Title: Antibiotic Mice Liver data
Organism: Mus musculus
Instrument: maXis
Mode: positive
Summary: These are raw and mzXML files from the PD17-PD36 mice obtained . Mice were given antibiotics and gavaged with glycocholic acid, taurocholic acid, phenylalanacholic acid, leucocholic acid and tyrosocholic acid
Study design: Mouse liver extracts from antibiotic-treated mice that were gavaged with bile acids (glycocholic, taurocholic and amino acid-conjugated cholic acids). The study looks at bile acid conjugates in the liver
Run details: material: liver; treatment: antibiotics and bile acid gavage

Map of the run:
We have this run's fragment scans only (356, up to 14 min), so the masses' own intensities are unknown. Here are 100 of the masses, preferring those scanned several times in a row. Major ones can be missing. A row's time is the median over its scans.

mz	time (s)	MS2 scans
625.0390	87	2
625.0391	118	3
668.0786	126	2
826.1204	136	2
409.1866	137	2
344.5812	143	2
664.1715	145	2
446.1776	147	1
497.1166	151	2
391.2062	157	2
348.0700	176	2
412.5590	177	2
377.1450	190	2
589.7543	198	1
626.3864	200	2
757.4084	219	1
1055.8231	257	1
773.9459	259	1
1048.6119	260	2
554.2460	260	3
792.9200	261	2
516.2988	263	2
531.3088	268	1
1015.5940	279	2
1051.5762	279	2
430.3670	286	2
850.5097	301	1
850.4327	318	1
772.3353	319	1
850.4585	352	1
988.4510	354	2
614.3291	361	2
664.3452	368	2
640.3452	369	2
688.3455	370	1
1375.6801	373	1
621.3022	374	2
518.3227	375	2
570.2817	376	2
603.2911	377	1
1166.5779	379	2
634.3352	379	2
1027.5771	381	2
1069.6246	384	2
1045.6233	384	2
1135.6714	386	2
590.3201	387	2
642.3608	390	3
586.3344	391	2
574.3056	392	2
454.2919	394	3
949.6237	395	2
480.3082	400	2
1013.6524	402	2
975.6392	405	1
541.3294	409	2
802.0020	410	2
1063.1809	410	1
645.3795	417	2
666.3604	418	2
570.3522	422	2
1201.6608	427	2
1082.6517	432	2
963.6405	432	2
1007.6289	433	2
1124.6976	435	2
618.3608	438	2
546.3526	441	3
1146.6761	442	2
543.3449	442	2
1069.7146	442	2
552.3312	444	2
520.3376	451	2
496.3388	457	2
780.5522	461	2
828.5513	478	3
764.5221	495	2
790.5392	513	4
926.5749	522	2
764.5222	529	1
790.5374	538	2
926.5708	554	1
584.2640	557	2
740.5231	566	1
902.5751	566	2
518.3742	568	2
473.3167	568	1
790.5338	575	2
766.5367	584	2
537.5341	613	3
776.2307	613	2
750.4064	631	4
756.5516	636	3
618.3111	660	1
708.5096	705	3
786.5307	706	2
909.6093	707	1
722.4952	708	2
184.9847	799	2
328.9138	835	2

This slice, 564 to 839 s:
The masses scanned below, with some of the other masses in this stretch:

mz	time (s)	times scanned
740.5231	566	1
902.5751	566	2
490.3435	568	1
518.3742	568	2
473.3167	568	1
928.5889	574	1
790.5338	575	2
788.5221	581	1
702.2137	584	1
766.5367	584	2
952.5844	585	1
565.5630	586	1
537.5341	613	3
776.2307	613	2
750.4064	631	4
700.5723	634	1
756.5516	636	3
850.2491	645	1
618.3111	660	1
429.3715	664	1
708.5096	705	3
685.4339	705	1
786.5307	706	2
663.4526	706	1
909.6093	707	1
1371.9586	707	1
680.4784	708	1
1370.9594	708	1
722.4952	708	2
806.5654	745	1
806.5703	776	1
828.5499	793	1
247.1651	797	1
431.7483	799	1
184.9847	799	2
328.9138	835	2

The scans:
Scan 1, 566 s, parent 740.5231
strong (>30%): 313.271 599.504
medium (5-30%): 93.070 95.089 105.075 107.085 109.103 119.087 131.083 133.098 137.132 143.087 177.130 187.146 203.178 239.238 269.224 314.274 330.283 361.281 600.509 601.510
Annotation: Level 3: PE 36:4 | C41H74NO8P | [M+H]+. Sum composition; the individual chains are not resolved.
Peak formulas, by exact mass: 599.504 C39H67O4+; 137.132 C10H17+; 107.085 C8H11+; 93.070 C7H9+

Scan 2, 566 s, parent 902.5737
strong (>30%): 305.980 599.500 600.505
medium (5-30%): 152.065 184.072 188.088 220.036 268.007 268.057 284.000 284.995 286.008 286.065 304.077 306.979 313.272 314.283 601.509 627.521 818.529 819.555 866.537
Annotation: Ion C47H85NO13P+, likely [M+H]+ of C47H84NO13P; structure open. Class: Glycerophospholipids.
Peak formulas, by exact mass: 818.529 C46H77NO9P+; 599.500 C39H67O4+; 314.283 C22H36N+; 313.272 C19H37O3+; 304.077 C8H19NO9P+; 284.000 C3H11NO12P+; 268.057 C8H15NO7P+; 268.007 C10H6NO8+; 220.036 C7H11NO5P+; 184.072 C5H15NO4P+

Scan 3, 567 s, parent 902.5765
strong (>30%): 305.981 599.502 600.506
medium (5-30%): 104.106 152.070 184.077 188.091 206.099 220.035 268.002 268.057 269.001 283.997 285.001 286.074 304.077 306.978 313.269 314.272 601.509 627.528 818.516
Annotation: [M+H]+ of C47H84NO13P; a weak lead is CCCCCC=CCC=CCC=CCC=CCCCC(=O)OC(COC(=O)CCCCCCCCCCCCCCC)COP(=O)(O)OCCNCC1(O)OCC(O)C(O)C1O or something close to it. Class: Glycerophospholipids.
Peak formulas, by exact mass: 818.516 C42H77NO12P+ (C5H8O lost); 599.502 C39H67O4+; 304.077 C8H19NO9P+; 268.057 C8H15NO7P+; 220.035 C11H8O5+•; 188.091 C8H14NO4+; 152.070 C8H10NO2+; 104.106 C5H14NO+

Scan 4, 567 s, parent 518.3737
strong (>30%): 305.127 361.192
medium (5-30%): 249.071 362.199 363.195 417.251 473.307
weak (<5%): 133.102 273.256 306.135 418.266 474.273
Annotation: Formula candidates: C33H48N3O2+, score 0.14.

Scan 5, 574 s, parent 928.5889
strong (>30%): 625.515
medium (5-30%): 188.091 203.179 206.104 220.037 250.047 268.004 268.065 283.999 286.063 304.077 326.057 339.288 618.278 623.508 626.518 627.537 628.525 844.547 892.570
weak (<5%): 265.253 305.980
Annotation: Ion C49H87NO13P+, likely [M+H]+ of C49H86NO13P; structure open. Class: Glycerophospholipids.
Peak formulas, by exact mass: 892.570 C49H83NO11P+ (2 H2O lost); 844.547 C48H79NO9P+; 623.508 C34H71O9+; 339.288 C21H39O3+; 326.057 C17H13NO4P+; 304.077 C8H19NO9P+; 283.999 C3H11NO12P+; 268.065 C8H14NO9+; 265.253 C18H33O+; 250.047 C8H13NO6P+; 220.037 C7H11NO5P+; 203.179 C15H23+; 188.091 C8H14NO4+

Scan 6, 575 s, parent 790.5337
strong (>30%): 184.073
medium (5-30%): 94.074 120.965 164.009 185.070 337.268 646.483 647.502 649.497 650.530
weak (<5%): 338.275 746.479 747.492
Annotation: Best ion formula, uncertain: C45H77NO8P+. Class: Glycerophospholipids.
Peak formulas, by exact mass: 747.492 C43H72O8P+ (C2H5N lost); 646.483 C42H64NO4+; 184.073 C5H15NO4P+; 164.009 C4H7NO4P+

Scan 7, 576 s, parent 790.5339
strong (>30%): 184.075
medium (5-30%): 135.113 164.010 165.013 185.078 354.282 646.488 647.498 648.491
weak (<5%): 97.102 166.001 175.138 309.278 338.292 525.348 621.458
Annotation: Best ion formula, uncertain: C45H77NO8P+.
Peak formulas, by exact mass: 525.348 C33H50O3P+; 309.278 C20H37O2+; 184.075 C12H10NO+; 164.010 C4H7NO4P+

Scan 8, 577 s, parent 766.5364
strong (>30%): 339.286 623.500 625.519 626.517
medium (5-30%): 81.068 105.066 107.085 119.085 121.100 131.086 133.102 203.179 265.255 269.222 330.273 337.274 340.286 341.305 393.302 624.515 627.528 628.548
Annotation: Ion formula C43H77NO8P+; adduct and structure open. Class: Glycerophospholipids.
Peak formulas, by exact mass: 625.519 C41H69O4+; 341.305 C21H41O3+; 337.274 C21H37O3+; 203.179 C15H23+; 133.102 C10H13+; 131.086 C10H11+; 121.100 C9H13+; 119.085 C9H11+; 107.085 C8H11+

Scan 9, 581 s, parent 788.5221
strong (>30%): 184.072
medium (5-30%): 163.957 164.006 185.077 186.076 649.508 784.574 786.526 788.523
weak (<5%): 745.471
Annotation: Best ion formula, uncertain: C43H76NNaO8P+. Another ion of the same compound would help confirm this.
Peak formulas, by exact mass: 788.523 C43H76NNaO8P+ precursor; 184.072 C10H11NNaO+

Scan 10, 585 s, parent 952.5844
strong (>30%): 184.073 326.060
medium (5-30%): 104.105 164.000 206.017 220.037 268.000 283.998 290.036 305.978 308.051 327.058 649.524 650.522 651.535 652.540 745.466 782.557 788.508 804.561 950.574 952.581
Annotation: Best ion formula, uncertain: C49H88NNaO13P+. Another ion of the same compound would help confirm this.
Peak formulas, by exact mass: 650.522 C37H74NNaO4P+; 649.524 C36H73O9+; 327.058 C12H17NaO7P+

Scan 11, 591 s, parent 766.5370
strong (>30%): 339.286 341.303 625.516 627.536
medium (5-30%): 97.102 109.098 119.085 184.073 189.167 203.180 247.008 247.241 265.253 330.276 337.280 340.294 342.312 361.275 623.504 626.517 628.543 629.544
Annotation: Ion formula C43H77NO8P+; adduct and structure open.

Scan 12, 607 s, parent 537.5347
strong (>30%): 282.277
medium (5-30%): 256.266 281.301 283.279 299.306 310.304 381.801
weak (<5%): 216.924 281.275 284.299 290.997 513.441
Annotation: Ion formula C34H69N2O2+; adduct and structure open. A better scan would help confirm this.

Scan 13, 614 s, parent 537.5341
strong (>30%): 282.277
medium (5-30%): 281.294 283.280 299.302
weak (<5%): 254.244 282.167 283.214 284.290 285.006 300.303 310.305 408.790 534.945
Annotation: Formula candidates: C34H69N2O2+, score 0.41.

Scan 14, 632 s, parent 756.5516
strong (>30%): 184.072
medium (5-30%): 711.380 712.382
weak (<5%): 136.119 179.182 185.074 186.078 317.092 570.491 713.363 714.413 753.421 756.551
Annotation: Lipid: PC 34:3 (C42H78NO8P, [M+H]+). Only the total of carbons and double bonds is known.
Peak formulas, by exact mass: 756.551 C42H79NO8P+ precursor; 184.072 C5H15NO4P+

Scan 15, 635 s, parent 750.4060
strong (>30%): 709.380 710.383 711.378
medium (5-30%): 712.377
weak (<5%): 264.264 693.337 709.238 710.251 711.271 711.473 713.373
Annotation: Formula candidates: C39H60NO13+, score 0.18.

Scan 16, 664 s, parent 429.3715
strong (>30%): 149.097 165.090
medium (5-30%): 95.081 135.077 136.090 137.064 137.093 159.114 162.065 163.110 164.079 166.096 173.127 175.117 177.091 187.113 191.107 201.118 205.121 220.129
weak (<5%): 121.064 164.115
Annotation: Ion formula C29H49O2+; adduct and structure open.
Peak formulas, by exact mass: 205.121 C13H17O2+; 191.107 C12H15O2+; 177.091 C11H13O2+; 165.090 C10H13O2+; 163.110 C11H15O+; 121.064 C8H9O+

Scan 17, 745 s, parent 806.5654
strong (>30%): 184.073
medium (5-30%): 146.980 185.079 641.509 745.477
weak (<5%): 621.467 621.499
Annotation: Ion C46H81NO8P+, likely [M+H]+ of C46H80NO8P; structure open. Class: Glycerophospholipids.
Peak formulas, by exact mass: 184.073 C5H15NO4P+

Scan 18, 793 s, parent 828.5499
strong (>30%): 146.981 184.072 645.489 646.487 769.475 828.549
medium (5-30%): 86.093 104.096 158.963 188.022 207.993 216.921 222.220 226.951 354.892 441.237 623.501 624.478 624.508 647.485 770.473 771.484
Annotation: Ion formula C46H80NNaO8P+; adduct and structure open. Class: Glycerophospholipids.
Peak formulas, by exact mass: 828.549 C46H80NNaO8P+ precursor; 770.473 C42H70NNaO8P+ (C4H10 lost); 769.475 C43H71NaO8P+ (C3H9N lost); 222.220 C15H28N+; 146.981 C2H5NaO4P+

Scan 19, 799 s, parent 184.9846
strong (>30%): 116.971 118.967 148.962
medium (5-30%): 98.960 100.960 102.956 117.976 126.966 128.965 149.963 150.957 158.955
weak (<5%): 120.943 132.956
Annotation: Reads as inorganic or metal-containing ion.

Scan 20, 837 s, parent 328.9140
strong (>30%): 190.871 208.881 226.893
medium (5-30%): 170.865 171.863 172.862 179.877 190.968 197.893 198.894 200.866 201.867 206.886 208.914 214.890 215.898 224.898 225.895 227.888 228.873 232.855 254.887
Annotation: Reads as inorganic or metal-containing ion.

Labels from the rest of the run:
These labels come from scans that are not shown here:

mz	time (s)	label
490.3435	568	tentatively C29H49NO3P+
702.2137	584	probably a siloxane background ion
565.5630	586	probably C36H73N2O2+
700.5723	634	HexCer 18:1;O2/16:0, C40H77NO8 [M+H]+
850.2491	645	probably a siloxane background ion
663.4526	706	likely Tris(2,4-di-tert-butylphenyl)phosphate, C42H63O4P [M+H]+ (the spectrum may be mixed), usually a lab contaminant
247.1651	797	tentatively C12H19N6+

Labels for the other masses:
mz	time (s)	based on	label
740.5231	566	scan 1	PE 36:4, C41H74NO8P [M+H]+
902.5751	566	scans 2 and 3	tentatively CCCCCC=CCC=CCC=CCC=CCCCC(=O)OC(COC(=O)CCCCCCCCCCCCCCC)COP(=O)(O)OCCNCC1(O)OCC(O)C(O)C1O or an isomer, C47H84NO13P [M+H]+
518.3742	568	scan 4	no label
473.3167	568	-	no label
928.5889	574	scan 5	probably C49H86NO13P [M+H]+
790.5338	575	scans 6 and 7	tentatively C45H77NO8P+
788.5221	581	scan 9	tentatively C43H76NNaO8P+
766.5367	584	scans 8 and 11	C43H77NO8P+
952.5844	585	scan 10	tentatively C49H88NNaO13P+
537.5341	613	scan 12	probably C34H69N2O2+
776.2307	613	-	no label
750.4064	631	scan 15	no label
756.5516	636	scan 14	PC 34:3, C42H78NO8P [M+H]+
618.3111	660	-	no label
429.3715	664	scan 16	C29H49O2+
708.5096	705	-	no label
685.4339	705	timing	probably [M+Na]+ of the molecule that gives 663.4526 (likely Tris(2,4-di-tert-butylphenyl)phosphate), usually a lab contaminant
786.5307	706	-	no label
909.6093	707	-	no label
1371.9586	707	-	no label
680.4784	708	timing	probably [M+NH4]+ of the molecule that gives 663.4526 (likely Tris(2,4-di-tert-butylphenyl)phosphate), usually a lab contaminant
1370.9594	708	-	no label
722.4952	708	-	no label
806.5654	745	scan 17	probably C46H80NO8P [M+H]+
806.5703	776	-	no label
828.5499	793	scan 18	C46H80NNaO8P+
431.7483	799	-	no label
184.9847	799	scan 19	probably an inorganic or metal-containing ion
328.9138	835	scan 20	probably an inorganic or metal-containing ion

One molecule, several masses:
- At 706 s, 3 masses probably come from one molecule, likely Tris(2,4-di-tert-butylphenyl)phosphate (C42H63O4P), usually a lab contaminant: 663.4526 [M+H]+, 685.4339 [M+Na]+ and 680.4784 [M+NH4]+.